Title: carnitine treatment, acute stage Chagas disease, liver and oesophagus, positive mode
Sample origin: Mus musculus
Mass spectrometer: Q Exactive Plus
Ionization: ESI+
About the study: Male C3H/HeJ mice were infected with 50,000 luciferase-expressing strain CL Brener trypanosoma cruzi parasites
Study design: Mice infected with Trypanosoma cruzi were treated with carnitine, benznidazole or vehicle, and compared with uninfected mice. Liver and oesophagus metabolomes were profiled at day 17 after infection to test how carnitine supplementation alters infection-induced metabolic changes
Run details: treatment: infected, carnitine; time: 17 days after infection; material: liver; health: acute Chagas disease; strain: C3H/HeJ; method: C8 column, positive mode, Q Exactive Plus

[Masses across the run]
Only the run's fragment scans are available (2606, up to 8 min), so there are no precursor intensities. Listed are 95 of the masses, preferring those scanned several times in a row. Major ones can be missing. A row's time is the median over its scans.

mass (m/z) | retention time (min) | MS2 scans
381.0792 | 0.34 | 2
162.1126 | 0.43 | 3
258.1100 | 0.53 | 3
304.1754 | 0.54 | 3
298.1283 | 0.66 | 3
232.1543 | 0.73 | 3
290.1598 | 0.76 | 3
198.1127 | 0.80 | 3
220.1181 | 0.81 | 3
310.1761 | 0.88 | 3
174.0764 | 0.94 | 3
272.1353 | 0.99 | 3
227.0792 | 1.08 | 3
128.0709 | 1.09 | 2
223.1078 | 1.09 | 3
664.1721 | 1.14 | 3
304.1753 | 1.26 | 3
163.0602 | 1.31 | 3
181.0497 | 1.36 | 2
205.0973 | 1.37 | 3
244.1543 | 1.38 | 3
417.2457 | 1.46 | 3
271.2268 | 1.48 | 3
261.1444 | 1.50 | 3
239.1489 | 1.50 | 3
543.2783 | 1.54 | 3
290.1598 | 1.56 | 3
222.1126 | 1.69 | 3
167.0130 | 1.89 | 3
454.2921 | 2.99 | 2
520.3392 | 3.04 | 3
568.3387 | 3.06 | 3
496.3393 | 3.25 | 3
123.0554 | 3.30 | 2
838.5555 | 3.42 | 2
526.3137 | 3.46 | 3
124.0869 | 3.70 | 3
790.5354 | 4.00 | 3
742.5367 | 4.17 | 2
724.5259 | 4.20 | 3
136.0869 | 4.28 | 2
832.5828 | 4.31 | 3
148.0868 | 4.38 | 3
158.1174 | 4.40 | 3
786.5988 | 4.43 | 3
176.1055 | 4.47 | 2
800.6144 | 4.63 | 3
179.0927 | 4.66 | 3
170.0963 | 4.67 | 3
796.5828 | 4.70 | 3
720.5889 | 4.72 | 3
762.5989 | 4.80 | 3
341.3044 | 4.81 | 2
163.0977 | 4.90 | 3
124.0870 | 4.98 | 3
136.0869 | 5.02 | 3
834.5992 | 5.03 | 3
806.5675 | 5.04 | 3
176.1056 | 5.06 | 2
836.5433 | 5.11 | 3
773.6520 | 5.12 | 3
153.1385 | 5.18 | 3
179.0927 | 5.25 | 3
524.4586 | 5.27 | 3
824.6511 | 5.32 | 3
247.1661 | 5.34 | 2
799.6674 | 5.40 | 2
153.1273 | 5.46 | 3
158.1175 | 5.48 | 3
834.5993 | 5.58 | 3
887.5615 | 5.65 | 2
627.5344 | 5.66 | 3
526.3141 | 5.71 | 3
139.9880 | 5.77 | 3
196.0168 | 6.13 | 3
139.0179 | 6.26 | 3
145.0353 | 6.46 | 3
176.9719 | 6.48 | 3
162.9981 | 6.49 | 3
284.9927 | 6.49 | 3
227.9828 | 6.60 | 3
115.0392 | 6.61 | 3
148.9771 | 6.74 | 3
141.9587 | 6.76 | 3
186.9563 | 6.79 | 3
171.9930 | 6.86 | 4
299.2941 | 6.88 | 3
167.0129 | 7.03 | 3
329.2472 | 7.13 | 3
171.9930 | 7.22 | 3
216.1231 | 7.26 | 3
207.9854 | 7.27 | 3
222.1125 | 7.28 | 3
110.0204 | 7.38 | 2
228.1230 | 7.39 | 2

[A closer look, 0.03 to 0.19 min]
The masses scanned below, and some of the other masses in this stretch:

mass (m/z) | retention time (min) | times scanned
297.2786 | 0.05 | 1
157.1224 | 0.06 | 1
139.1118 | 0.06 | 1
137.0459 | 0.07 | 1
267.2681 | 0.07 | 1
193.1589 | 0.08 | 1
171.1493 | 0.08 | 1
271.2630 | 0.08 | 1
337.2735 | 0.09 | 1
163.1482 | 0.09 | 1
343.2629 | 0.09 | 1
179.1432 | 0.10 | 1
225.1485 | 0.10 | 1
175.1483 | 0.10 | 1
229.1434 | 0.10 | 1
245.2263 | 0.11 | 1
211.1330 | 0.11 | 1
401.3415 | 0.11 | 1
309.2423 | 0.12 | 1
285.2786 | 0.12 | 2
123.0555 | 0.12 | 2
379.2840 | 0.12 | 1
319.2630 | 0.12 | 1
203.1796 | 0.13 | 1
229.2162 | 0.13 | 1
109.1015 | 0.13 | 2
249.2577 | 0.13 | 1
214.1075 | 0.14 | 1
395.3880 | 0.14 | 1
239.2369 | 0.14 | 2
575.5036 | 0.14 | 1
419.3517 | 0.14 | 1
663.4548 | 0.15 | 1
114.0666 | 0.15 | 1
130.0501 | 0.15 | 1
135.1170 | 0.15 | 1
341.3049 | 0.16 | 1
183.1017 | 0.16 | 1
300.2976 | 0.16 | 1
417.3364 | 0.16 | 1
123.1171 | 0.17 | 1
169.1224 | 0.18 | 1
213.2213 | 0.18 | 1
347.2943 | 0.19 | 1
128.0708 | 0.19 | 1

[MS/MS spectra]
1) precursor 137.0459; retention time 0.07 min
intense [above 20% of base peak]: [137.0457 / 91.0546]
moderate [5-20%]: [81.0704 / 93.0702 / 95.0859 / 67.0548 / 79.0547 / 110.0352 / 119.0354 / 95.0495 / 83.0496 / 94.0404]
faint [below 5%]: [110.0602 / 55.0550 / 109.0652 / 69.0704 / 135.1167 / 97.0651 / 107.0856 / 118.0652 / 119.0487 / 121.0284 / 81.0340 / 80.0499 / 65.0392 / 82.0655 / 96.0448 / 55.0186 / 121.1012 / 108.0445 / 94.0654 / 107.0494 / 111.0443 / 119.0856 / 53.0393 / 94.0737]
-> The ion is C5H5N4O+.

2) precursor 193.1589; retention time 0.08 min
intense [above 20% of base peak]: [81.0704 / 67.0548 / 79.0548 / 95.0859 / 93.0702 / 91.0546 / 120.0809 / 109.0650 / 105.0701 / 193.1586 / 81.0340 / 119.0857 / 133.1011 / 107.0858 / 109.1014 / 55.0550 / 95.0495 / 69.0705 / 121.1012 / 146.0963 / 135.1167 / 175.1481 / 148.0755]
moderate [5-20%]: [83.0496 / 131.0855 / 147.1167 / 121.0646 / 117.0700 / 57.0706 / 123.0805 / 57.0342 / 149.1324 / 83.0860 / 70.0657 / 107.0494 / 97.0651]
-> Precursor loses H2O to 175.1481, C2H6O to 147.1167. Fragments with one fitting formula: 149.1324 C11H17+, 147.1167 C11H15+, 135.1167 C10H15+, 133.1011 C10H13+, 121.1012 C9H13+, 120.0809 C8H10N+, 119.0857 C9H11+, 109.1014 C8H13+, 109.0650 C7H9O+, 107.0858 C8H11+, 107.0494 C7H7O+, 105.0701 C8H9+, 97.0651 C6H9O+, 95.0859 C7H11+, 95.0495 C6H7O+, 93.0702 C7H9+, 91.0546 C7H7+, 83.0860 C6H11+, 83.0496 C5H7O+, 81.0704 C6H9+, 81.0340 C5H5O+, 79.0548 C6H7+, 69.0705 C5H9+, 67.0548 C5H7+, 57.0706 C4H9+, 57.0342 C3H5O+, 55.0550 C4H7+. Often a marker: 120.0809 (phenylalanine immonium), 91.0546 (benzyl or tropylium); isomers are possible. No confident formula. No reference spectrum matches.

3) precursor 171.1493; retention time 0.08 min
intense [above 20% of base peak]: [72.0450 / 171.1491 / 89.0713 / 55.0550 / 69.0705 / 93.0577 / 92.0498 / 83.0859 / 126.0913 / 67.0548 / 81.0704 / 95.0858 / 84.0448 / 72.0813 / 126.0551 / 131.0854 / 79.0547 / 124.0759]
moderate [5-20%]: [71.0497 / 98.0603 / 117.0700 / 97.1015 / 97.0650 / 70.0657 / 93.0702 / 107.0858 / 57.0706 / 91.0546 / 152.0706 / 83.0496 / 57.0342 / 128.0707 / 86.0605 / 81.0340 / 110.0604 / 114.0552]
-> Best ion formula, uncertain: C9H19N2O+.
Fragment ions:
- 55.0550: C4H7+ (loss of C5H12N2O)
- 57.0342: C3H5O+ (loss of C6H14N2)
- 57.0706: C4H9+ (loss of C5H10N2O)
- 67.0548: C5H7+ (loss of C4H12N2O)
- 69.0705: C5H9+ (loss of C4H10N2O)
- 70.0657: C4H8N+ (loss of C5H11NO)
- 71.0497: C4H7O+ (loss of C5H12N2)
- 72.0450: C3H6NO+ (loss of C6H13N)
- 72.0813: C4H10N+ (loss of C5H9NO)
- 79.0547: C6H7+
- 81.0340: C5H5O+
- 81.0704: C6H9+ (loss of C3H10N2O)
- 83.0496: C5H7O+ (loss of C4H12N2)
- 83.0859: C6H11+ (loss of C3H8N2O)
- 84.0448: C4H6NO+ (loss of C5H13N)
- 86.0605: C4H8NO+ (loss of C5H11N)
- 89.0713: C3H9N2O+ (loss of C6H10)
- 91.0546: C7H7+
- 92.0498: C6H6N+
- 93.0577: C6H7N+•
- 93.0702: C7H9+
- 95.0858: C7H11+ (loss of C2H8N2O)
- 97.0650: C6H9O+ (loss of C3H10N2)
- 97.1015: C7H13+ (loss of C2H6N2O)
- 98.0603: C5H8NO+ (loss of C4H11N)
- 107.0858: C8H11+
- 126.0913: C7H12NO+ (loss of C2H7N)
- 171.1491: C9H19N2O+ precursor

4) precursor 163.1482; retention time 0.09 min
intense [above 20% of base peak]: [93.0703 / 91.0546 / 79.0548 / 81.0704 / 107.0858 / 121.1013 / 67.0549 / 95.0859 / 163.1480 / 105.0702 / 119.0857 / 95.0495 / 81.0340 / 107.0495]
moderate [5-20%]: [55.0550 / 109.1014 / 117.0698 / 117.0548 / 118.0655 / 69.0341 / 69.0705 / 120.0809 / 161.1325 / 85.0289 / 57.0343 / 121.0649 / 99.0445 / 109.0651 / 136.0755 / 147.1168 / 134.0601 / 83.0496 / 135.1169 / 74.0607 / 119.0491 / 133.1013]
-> Precursor loses C2H4 to 135.1169, C3H6 to 121.1013, C4H8 to 107.0858, C5H8 to 95.0859. Candidate ion formulas, none certain: C12H19+, score 0.81. Under C12H19+: fragments: 147.1168 C11H15+, 135.1169 C10H15+, 133.1013 C10H13+, 121.1013 C9H13+, 119.0857 C9H11+, 109.1014 C8H13+, 107.0858 C8H11+, 105.0702 C8H9+, 95.0859 C7H11+, 93.0703 C7H9+, 91.0546 C7H7+, 81.0704 C6H9+, 79.0548 C6H7+, 69.0705 C5H9+, 67.0549 C5H7+, 55.0550 C4H7+. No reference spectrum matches.

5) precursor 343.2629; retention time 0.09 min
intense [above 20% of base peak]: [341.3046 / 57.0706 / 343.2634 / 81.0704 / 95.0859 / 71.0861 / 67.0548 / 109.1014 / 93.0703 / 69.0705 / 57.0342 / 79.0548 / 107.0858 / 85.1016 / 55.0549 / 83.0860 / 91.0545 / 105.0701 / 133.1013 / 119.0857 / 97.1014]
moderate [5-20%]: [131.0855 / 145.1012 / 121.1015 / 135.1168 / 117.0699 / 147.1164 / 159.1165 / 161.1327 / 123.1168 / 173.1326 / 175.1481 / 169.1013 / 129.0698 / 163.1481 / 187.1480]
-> The ion is C23H35O2+. Likely class: Fatty Acyls.
Fragment ions:
- 55.0549: C4H7+
- 57.0342: C3H5O+
- 57.0706: C4H9+
- 67.0548: C5H7+
- 69.0705: C5H9+
- 71.0861: C5H11+
- 79.0548: C6H7+
- 81.0704: C6H9+
- 83.0860: C6H11+
- 85.1016: C6H13+
- 91.0545: C7H7+
- 93.0703: C7H9+
- 95.0859: C7H11+
- 97.1014: C7H13+
- 105.0701: C8H9+
- 107.0858: C8H11+
- 109.1014: C8H13+
- 117.0699: C9H9+
- 119.0857: C9H11+
- 121.1015: C9H13+
- 123.1168: C9H15+
- 129.0698: C10H9+
- 131.0855: C10H11+
- 133.1013: C10H13+
- 135.1168: C10H15+
- 145.1012: C11H13+ (loss of C12H22O2)
- 147.1164: C11H15+ (loss of C12H20O2)
- 159.1165: C12H15+ (loss of C11H20O2)
- 161.1327: C12H17+ (loss of C11H18O2)
- 163.1481: C12H19+ (loss of C11H16O2)
- 169.1013: C13H13+ (loss of C10H22O2)
- 173.1326: C13H17+ (loss of C10H18O2)
- 175.1481: C13H19+ (loss of C10H16O2)
- 187.1480: C14H19+ (loss of C9H16O2)
- 343.2634: C23H35O2+ precursor

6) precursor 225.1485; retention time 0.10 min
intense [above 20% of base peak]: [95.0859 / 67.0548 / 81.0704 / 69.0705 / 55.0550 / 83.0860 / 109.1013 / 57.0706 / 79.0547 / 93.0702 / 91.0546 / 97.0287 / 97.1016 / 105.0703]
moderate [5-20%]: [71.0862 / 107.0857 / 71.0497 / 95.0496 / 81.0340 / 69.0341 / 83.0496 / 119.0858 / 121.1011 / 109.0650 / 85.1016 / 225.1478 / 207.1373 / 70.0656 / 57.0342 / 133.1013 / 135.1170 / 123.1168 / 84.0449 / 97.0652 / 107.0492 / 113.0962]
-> Fragments with one fitting formula: 135.1170 C10H15+, 133.1013 C10H13+, 123.1168 C9H15+, 121.1011 C9H13+, 119.0858 C9H11+, 109.1013 C8H13+, 109.0650 C7H9O+, 107.0857 C8H11+, 105.0703 C8H9+, 97.1016 C7H13+, 97.0652 C6H9O+, 97.0287 C5H5O2+, 95.0859 C7H11+, 95.0496 C6H7O+, 93.0702 C7H9+, 91.0546 C7H7+, 85.1016 C6H13+, 83.0860 C6H11+, 83.0496 C5H7O+, 81.0704 C6H9+, 81.0340 C5H5O+, 79.0547 C6H7+, 71.0862 C5H11+, 71.0497 C4H7O+, 69.0705 C5H9+, 69.0341 C4H5O+, 67.0548 C5H7+, 57.0706 C4H9+, 57.0342 C3H5O+, 55.0550 C4H7+. Often a marker: 91.0546 (benzyl or tropylium); isomers are possible. No confident formula. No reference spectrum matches.

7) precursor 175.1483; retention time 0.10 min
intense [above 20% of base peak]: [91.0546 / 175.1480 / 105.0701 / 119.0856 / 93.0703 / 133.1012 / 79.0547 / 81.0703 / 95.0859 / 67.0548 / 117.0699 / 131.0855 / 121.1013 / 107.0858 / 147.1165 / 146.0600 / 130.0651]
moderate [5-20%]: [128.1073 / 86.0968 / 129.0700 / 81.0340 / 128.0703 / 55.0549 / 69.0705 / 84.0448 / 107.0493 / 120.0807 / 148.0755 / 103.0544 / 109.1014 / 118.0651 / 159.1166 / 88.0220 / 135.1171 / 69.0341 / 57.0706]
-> Precursor loses C2H4 to 147.1165, C3H6 to 133.1012, C4H8 to 119.0856, C5H8 to 107.0858. Fragments with one fitting formula: 159.1166 C12H15+, 147.1165 C11H15+, 135.1171 C10H15+, 133.1012 C10H13+, 131.0855 C10H11+, 121.1013 C9H13+, 119.0856 C9H11+, 117.0699 C9H9+, 109.1014 C8H13+, 107.0858 C8H11+, 105.0701 C8H9+, 103.0544 C8H7+, 95.0859 C7H11+, 93.0703 C7H9+, 91.0546 C7H7+, 81.0703 C6H9+, 79.0547 C6H7+, 69.0705 C5H9+, 67.0548 C5H7+, 57.0706 C4H9+, 55.0549 C4H7+. Often a marker: 91.0546 (benzyl or tropylium); isomers are possible. No confident formula. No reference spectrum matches.

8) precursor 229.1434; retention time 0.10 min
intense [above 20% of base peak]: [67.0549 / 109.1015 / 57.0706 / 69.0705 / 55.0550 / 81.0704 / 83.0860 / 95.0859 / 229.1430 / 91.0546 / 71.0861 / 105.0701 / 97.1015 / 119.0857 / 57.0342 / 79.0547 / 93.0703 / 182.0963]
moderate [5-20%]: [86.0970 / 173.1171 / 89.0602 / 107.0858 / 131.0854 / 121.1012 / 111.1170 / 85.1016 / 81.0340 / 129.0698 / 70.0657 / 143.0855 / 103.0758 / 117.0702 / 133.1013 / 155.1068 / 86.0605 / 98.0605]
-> Precursor loses C5H8O4 to 97.1015, C6H10O4 to 83.0860. Fragments with one fitting formula: 121.1012 C9H13+, 111.1170 C8H15+, 109.1015 C8H13+, 107.0858 C8H11+, 103.0758 C5H11O2+, 97.1015 C7H13+, 95.0859 C7H11+, 93.0703 C7H9+, 89.0602 C4H9O2+, 86.0970 C5H12N+, 85.1016 C6H13+, 83.0860 C6H11+, 81.0704 C6H9+, 81.0340 C5H5O+, 79.0547 C6H7+, 71.0861 C5H11+, 70.0657 C4H8N+, 69.0705 C5H9+, 67.0549 C5H7+, 57.0706 C4H9+, 57.0342 C3H5O+, 55.0550 C4H7+. Often a marker: 86.0970 (leucine or isoleucine immonium); isomers are possible. No confident formula. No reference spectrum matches.

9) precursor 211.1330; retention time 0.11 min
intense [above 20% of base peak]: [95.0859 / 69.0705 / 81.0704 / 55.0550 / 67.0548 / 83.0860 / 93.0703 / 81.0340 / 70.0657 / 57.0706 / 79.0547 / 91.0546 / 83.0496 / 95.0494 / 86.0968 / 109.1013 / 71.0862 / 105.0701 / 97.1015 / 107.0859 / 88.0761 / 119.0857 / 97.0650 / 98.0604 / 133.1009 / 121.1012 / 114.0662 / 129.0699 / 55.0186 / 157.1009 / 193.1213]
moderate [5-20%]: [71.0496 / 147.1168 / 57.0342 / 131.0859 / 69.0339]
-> Precursor loses 3 H2O to 157.1009, CH2O2 + H2O to 147.1168. Fragments with one fitting formula: 147.1168 C11H15+, 133.1009 C10H13+, 121.1012 C9H13+, 119.0857 C9H11+, 109.1013 C8H13+, 107.0859 C8H11+, 105.0701 C8H9+, 97.1015 C7H13+, 97.0650 C6H9O+, 95.0859 C7H11+, 95.0494 C6H7O+, 93.0703 C7H9+, 91.0546 C7H7+, 88.0761 C4H10NO+, 86.0968 C5H12N+, 83.0860 C6H11+, 83.0496 C5H7O+, 81.0704 C6H9+, 81.0340 C5H5O+, 79.0547 C6H7+, 71.0862 C5H11+, 71.0496 C4H7O+, 69.0705 C5H9+, 69.0339 C4H5O+, 67.0548 C5H7+, 57.0706 C4H9+, 57.0342 C3H5O+, 55.0550 C4H7+, 55.0186 C3H3O+. Often a marker: 91.0546 (benzyl or tropylium), 86.0968 (leucine or isoleucine immonium); isomers are possible. No confident formula. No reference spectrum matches.

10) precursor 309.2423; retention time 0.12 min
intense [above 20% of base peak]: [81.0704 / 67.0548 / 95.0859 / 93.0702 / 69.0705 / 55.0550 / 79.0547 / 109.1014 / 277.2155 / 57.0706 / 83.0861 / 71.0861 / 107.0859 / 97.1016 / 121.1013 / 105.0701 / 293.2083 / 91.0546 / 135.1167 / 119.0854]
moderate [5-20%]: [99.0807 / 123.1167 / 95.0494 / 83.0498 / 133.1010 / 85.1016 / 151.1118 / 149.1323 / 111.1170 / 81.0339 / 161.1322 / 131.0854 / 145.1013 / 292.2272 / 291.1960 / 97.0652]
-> A weak lead: MG 16:2, C19H34O4, [M+H-H2O]+.
Fragment ions:
- 55.0550: C4H7+
- 57.0706: C4H9+
- 67.0548: C5H7+
- 69.0705: C5H9+
- 71.0861: C5H11+
- 79.0547: C6H7+
- 81.0339: C5H5O+
- 81.0704: C6H9+
- 83.0498: C5H7O+
- 83.0861: C6H11+
- 85.1016: C6H13+
- 91.0546: C7H7+
- 93.0702: C7H9+
- 95.0494: C6H7O+
- 95.0859: C7H11+
- 97.0652: C6H9O+
- 97.1016: C7H13+
- 99.0807: C6H11O+
- 105.0701: C8H9+
- 107.0859: C8H11+
- 109.1014: C8H13+
- 111.1170: C8H15+ (loss of C11H18O3)
- 119.0854: C9H11+ (loss of C10H22O3)
- 121.1013: C9H13+ (loss of C10H20O3)
- 123.1167: C9H15+ (loss of C10H18O3)
- 131.0854: C10H11+
- 133.1010: C10H13+ (loss of C9H20O3)
- 135.1167: C10H15+ (loss of C9H18O3)
- 145.1013: C11H13+
- 149.1323: C11H17+ (loss of C8H16O3)
- 151.1118: C10H15O+ (loss of C9H18O2)
- 161.1322: C12H17+ (loss of C7H16O3)
- 277.2155: C18H29O2+ (loss of CH4O)

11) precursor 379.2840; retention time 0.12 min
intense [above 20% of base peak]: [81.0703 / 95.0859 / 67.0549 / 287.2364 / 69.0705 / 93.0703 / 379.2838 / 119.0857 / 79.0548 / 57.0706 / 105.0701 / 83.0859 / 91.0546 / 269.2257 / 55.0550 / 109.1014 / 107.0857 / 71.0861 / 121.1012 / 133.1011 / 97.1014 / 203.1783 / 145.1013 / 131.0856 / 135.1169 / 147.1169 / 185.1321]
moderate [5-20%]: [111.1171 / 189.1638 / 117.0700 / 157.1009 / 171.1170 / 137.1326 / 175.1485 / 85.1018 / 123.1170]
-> C23H39O4+; most likely C23H38O4 as [M+H]+. No structure assigned. Likely class: Glycerolipids.
Fragment ions:
- 55.0550: C4H7+
- 57.0706: C4H9+
- 67.0549: C5H7+
- 69.0705: C5H9+
- 71.0861: C5H11+
- 79.0548: C6H7+
- 81.0703: C6H9+
- 83.0859: C6H11+
- 85.1018: C6H13+
- 91.0546: C7H7+
- 93.0703: C7H9+
- 95.0859: C7H11+
- 97.1014: C7H13+
- 105.0701: C8H9+
- 107.0857: C8H11+
- 109.1014: C8H13+
- 111.1171: C8H15+
- 117.0700: C9H9+
- 119.0857: C9H11+
- 121.1012: C9H13+
- 123.1170: C9H15+
- 131.0856: C10H11+
- 133.1011: C10H13+
- 135.1169: C10H15+
- 137.1326: C10H17+
- 145.1013: C11H13+
- 147.1169: C11H15+
- 157.1009: C12H13+
- 171.1170: C13H15+
- 175.1485: C13H19+
- 185.1321: C14H17+
- 189.1638: C14H21+ (loss of C9H18O4)
- 269.2257: C20H29+
- 287.2364: C20H31O+ (loss of C3H8O3)
- 379.2838: C23H39O4+ precursor

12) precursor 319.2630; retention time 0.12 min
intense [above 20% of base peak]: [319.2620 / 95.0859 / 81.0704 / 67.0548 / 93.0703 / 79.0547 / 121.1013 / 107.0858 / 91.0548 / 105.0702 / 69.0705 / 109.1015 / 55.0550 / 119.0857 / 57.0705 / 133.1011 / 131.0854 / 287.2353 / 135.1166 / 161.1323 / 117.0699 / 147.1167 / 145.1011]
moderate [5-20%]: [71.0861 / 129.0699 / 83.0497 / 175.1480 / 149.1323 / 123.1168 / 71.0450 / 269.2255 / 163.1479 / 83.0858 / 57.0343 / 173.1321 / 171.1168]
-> A weak lead: FA 20:3;O methyl ester, C21H36O3, [M+H-H2O]+.
Fragment ions:
- 55.0550: C4H7+
- 57.0343: C3H5O+
- 57.0705: C4H9+
- 67.0548: C5H7+
- 69.0705: C5H9+
- 71.0861: C5H11+
- 79.0547: C6H7+
- 81.0704: C6H9+
- 83.0497: C5H7O+
- 83.0858: C6H11+
- 91.0548: C7H7+
- 93.0703: C7H9+
- 95.0859: C7H11+
- 105.0702: C8H9+
- 107.0858: C8H11+
- 109.1015: C8H13+
- 117.0699: C9H9+
- 119.0857: C9H11+
- 121.1013: C9H13+ (loss of C12H22O2)
- 123.1168: C9H15+ (loss of C12H20O2)
- 129.0699: C10H9+
- 131.0854: C10H11+ (loss of C11H24O2)
- 133.1011: C10H13+ (loss of C11H22O2)
- 135.1166: C10H15+ (loss of C11H20O2)
- 145.1011: C11H13+ (loss of C10H22O2)
- 147.1167: C11H15+ (loss of C10H20O2)
- 149.1323: C11H17+ (loss of C10H18O2)
- 161.1323: C12H17+ (loss of C9H18O2)
- 163.1479: C12H19+ (loss of C9H16O2)
- 171.1168: C13H15+
- 173.1321: C13H17+ (loss of C8H18O2)
- 175.1480: C13H19+ (loss of C8H16O2)
- 269.2255: C20H29+
- 319.2620: C21H35O2+ precursor

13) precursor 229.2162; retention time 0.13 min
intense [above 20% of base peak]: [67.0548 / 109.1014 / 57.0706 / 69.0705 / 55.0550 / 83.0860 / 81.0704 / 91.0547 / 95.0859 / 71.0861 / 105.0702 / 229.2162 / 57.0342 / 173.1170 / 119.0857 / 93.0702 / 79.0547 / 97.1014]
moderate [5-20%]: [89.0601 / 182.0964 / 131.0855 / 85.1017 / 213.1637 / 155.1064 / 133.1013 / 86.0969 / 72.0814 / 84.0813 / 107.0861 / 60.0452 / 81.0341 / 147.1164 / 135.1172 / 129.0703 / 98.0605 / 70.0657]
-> Fragments with one fitting formula: 97.1014 C7H13+, 89.0601 C4H9O2+, 85.1017 C6H13+, 83.0860 C6H11+, 71.0861 C5H11+, 69.0705 C5H9+, 57.0706 C4H9+, 57.0342 C3H5O+, 55.0550 C4H7+. Often a marker: 89.0601 (polyethylene glycol unit); isomers are possible. No confident formula. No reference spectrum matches.

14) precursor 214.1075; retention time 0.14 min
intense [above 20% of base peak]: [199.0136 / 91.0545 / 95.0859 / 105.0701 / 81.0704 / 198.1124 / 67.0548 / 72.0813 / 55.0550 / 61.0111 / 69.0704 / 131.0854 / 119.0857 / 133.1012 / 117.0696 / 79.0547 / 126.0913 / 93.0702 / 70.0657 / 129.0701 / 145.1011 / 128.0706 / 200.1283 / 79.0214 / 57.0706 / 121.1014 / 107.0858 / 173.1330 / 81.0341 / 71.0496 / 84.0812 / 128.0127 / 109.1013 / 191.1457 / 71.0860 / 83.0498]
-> Best ion formula, uncertain: C10H16NO4+.
Fragment ions:
- 55.0550: C4H7+ (loss of C6H9NO4)
- 57.0706: C4H9+ (loss of C6H7NO4)
- 67.0548: C5H7+ (loss of C5H9NO4)
- 69.0704: C5H9+ (loss of C5H7NO4)
- 71.0496: C4H7O+ (loss of C6H9NO3)
- 71.0860: C5H11+ (loss of C5H5NO4)
- 79.0547: C6H7+ (loss of C4H9NO4)
- 81.0341: C5H5O+ (loss of C5H11NO3)
- 81.0704: C6H9+ (loss of C4H7NO4)
- 83.0498: C5H7O+ (loss of C5H9NO3)
- 91.0545: C7H7+ (loss of C3H9NO4)
- 93.0702: C7H9+ (loss of C3H7NO4)
- 95.0859: C7H11+ (loss of C3H5NO4)
- 105.0701: C8H9+ (loss of C2H7NO4)
- 107.0858: C8H11+ (loss of C2H5NO4)
- 109.1013: C8H13+ (loss of C2H3NO4)
- 117.0696: C9H9+
- 119.0857: C9H11+ (loss of CH5NO4)
- 121.1014: C9H13+ (loss of CH3NO4)

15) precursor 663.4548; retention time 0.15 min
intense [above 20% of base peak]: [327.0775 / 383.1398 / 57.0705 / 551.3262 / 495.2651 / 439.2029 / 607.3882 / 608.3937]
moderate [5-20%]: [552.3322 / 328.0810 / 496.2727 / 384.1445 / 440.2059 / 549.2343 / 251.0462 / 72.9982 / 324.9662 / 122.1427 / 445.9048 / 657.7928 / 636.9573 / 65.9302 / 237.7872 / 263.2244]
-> Likely Tris(2,4-di-tert-butylphenyl)phosphate, CC(C)(C)c1ccc(OP(=O)(Oc2ccc(C(C)(C)C)cc2C(C)(C)C)Oc2ccc(C(C)(C)C)cc2C(C)(C)C)c(C(C)(C)C)c1 (C42H63O4P, [M+H]+). Likely class: Organic phosphoric acids and derivatives.
Possible structures for C42H63O4P [M+H]+ (probability):
- Tris(2,4-di-tert-butylphenyl)phosphate, CC(C)(C)c1ccc(OP(=O)(Oc2ccc(C(C)(C)C)cc2C(C)(C)C)Oc2ccc(C(C)(C)C)cc2C(C)(C)C)c(C(C)(C)C)c1 73%
- none of these 27%
Fragment ions:
- 57.0705: C4H9+ (*C(C)(C)C)
- 251.0462: C12H12O4P+
- 327.0775: C18H16O4P+
- 383.1398: C22H24O4P+
- 439.2029: C26H32O4P+
- 495.2651: C30H40O4P+ (loss of C12H24)
- 496.2727: C30H41O4P+•

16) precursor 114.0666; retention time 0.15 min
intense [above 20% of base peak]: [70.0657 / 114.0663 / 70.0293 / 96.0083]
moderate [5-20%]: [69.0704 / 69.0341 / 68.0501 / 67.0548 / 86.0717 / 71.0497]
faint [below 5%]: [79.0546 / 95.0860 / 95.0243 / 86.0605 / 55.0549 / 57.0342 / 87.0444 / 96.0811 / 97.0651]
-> C4H8N3O+; most likely C4H7N3O as [M+H]+. No structure assigned.

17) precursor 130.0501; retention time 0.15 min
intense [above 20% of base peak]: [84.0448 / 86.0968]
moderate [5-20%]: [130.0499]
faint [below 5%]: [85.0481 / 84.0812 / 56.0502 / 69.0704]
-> Likely Pyroglutamic acid, O=C1CCC(C(=O)O)N1 or a close isomer (C5H7NO3, [M+H]+). Likely class: Carboxylic acids and derivatives.
Possible structures for C5H7NO3 [M+H]+ (probability):
- Pyroglutamic acid, O=C1CCC(C(=O)O)N1 39%
- 4-hydroxy-2,3-dihydro-1H-pyrrole-2-carboxylic acid, O=C(O)C1CC(O)=CN1 3%
- none of these 58%
Fragment ions:
- 84.0448: C4H6NO+ (loss of CH2O2)
- 130.0499: C5H8NO3+ precursor

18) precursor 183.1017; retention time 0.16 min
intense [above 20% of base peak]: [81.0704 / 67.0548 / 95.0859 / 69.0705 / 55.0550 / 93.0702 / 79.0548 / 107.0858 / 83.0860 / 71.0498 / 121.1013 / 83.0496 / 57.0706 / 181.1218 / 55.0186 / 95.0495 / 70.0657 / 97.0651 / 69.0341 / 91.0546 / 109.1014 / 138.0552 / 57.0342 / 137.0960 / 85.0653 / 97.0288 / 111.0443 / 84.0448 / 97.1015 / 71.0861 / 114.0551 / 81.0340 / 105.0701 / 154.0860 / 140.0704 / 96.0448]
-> Precursor loses CH2O2 to 137.0960, C2H2O3 to 109.1014, C3H2O3 to 97.1015. Fragments with one fitting formula: 121.1013 C9H13+, 114.0551 C5H8NO2+, 109.1014 C8H13+, 107.0858 C8H11+, 105.0701 C8H9+, 97.1015 C7H13+, 97.0651 C6H9O+, 97.0288 C5H5O2+, 95.0859 C7H11+, 95.0495 C6H7O+, 93.0702 C7H9+, 91.0546 C7H7+, 85.0653 C5H9O+, 83.0860 C6H11+, 83.0496 C5H7O+, 81.0704 C6H9+, 81.0340 C5H5O+, 79.0548 C6H7+, 71.0861 C5H11+, 71.0498 C4H7O+, 69.0705 C5H9+, 69.0341 C4H5O+, 67.0548 C5H7+, 57.0706 C4H9+, 57.0342 C3H5O+, 55.0550 C4H7+, 55.0186 C3H3O+. Often a marker: 91.0546 (benzyl or tropylium); isomers are possible. No confident formula. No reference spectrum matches.

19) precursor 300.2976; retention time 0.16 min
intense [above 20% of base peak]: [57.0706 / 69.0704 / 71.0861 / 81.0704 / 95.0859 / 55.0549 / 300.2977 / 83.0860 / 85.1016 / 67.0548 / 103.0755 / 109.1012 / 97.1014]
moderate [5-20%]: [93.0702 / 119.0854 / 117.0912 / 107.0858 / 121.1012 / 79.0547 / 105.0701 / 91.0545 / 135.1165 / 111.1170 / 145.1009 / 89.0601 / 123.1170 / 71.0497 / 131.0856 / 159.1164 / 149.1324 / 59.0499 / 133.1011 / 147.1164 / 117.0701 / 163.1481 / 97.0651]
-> C19H39O2+; most likely C19H38O2 as [M+H]+. No structure assigned. What was isolated is the M+1 isotope of that ion.

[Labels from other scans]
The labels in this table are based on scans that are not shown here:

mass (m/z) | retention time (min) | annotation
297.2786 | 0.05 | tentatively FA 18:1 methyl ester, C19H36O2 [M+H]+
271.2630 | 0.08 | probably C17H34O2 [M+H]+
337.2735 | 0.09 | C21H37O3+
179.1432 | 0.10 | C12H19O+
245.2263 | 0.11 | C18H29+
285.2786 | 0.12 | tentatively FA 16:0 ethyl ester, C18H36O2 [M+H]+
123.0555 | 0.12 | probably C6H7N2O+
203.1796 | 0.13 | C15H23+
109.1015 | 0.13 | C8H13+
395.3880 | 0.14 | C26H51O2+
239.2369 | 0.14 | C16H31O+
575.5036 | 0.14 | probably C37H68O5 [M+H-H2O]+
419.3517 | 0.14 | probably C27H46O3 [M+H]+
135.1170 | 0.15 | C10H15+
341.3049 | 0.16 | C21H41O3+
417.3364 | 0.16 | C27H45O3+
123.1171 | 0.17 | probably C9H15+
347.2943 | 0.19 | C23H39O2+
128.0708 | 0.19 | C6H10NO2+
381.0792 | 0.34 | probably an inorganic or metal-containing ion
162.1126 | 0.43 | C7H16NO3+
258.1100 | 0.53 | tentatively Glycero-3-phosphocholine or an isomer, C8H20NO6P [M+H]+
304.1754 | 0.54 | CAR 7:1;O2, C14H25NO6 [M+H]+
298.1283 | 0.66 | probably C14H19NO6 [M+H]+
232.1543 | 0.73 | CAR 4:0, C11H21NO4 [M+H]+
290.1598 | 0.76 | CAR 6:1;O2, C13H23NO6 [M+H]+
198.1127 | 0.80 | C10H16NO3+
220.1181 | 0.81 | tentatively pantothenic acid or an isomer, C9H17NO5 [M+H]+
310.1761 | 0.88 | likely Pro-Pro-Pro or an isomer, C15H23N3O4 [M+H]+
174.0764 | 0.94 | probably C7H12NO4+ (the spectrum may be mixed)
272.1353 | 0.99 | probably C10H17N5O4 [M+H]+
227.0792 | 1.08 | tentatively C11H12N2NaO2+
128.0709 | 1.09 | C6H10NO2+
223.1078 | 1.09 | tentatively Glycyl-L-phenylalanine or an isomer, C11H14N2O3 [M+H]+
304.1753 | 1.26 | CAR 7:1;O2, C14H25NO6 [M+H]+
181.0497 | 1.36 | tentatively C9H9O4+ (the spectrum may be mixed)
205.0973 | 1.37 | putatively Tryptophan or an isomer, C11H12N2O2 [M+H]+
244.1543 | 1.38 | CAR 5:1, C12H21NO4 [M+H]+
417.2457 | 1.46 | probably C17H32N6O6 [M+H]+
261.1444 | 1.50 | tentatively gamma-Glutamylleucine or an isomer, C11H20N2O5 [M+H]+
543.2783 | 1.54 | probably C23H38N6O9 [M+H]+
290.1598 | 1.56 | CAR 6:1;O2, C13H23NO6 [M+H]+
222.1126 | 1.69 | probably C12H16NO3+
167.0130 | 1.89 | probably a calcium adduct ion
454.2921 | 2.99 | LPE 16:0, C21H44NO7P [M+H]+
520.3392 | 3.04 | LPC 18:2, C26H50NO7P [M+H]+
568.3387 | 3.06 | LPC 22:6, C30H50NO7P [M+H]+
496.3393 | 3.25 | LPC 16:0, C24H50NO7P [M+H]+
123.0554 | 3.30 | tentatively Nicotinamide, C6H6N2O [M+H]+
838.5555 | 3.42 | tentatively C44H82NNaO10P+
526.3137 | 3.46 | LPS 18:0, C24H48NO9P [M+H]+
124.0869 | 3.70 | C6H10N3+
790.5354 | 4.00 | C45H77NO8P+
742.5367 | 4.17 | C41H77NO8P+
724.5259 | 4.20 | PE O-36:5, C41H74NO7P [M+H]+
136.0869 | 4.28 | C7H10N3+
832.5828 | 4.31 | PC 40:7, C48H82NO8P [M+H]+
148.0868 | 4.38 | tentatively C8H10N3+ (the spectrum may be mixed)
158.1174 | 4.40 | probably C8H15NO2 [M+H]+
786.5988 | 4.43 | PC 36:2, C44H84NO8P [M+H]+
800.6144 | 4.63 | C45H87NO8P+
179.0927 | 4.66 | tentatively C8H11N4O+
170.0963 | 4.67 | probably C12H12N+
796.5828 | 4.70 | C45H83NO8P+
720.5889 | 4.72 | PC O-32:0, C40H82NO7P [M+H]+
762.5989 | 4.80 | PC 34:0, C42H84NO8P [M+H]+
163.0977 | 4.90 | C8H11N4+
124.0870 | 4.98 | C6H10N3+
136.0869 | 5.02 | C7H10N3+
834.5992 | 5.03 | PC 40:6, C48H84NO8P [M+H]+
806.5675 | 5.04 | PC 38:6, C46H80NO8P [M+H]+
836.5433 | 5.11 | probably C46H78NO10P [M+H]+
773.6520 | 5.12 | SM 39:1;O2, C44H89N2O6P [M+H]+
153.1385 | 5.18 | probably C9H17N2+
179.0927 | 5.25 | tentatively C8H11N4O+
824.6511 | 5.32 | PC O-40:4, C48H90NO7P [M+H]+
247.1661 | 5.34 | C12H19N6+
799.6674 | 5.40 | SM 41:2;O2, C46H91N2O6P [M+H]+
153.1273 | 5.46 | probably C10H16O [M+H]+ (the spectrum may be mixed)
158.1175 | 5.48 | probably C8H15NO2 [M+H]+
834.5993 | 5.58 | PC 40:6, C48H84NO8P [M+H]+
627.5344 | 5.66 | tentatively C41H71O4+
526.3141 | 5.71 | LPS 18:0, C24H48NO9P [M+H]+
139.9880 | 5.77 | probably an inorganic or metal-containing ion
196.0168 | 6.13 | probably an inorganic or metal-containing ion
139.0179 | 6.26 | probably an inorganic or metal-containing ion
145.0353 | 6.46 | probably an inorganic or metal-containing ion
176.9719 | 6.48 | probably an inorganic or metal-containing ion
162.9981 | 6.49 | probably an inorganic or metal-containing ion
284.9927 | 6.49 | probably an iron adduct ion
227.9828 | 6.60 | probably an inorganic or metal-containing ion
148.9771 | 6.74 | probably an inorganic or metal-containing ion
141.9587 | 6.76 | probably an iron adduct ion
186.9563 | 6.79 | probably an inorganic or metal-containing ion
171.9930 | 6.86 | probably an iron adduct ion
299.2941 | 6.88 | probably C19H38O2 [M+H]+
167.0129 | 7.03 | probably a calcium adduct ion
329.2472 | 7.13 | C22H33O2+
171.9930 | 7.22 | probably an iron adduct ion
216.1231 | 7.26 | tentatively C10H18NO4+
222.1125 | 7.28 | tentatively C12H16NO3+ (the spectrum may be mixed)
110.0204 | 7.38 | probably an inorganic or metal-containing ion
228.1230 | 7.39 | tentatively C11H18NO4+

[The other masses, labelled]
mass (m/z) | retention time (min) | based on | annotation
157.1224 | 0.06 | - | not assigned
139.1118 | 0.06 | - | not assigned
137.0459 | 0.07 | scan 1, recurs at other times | probably C5H5N4O+ (perhaps background, or a peak's tail)
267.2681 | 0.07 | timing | probably [M+H-H2O]+ of the molecule that gives 285.2786 (tentatively FA 16:0 ethyl ester)
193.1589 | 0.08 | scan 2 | not assigned
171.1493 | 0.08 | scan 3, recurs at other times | tentatively C9H19N2O+ (perhaps background, or a peak's tail)
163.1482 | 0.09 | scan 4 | not assigned
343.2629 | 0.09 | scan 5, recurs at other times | C23H35O2+ (perhaps background, or a peak's tail)
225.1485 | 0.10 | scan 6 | not assigned
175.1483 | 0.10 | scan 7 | not assigned
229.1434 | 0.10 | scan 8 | not assigned
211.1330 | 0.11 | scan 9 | not assigned
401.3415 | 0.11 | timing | probably [M+H-H2O]+ of the molecule that gives 419.3517 (C27H46O3)
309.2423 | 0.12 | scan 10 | tentatively MG 16:2, C19H34O4 [M+H-H2O]+
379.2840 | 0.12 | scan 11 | probably C23H38O4 [M+H]+
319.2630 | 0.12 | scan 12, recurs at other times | tentatively FA 20:3;O methyl ester, C21H36O3 [M+H-H2O]+ (perhaps background, or a peak's tail)
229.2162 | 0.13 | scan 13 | not assigned
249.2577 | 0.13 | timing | probably [M+H-2H2O]+ of the molecule that gives 285.2786 (tentatively FA 16:0 ethyl ester)
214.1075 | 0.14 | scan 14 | tentatively C10H16NO4+
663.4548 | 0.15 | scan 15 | likely Tris(2,4-di-tert-butylphenyl)phosphate, C42H63O4P [M+H]+, usually a lab contaminant
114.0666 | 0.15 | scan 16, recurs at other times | probably C4H7N3O [M+H]+ (perhaps background, or a peak's tail)
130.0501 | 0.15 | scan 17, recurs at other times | likely Pyroglutamic acid or an isomer, C5H7NO3 [M+H]+ (perhaps background, or a peak's tail)
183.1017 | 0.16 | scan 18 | not assigned
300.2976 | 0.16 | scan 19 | perhaps an isotope peak of C19H39O2+
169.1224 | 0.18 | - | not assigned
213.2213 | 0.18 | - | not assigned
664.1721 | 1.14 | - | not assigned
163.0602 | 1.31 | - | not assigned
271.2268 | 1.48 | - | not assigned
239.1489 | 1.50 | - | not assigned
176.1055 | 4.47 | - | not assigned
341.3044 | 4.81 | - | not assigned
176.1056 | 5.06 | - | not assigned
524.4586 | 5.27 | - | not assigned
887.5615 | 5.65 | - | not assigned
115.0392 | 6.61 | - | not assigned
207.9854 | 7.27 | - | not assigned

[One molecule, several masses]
- At 0.12 min, 3 masses probably come from one molecule, tentatively FA 16:0 ethyl ester (C18H36O2): 285.2786 [M+H]+, 267.2681 [M+H-H2O]+ and 249.2577 [M+H-2H2O]+.
- At 0.14 min, 2 masses probably come from one molecule, C27H46O3: 419.3517 [M+H]+ and 401.3415 [M+H-H2O]+.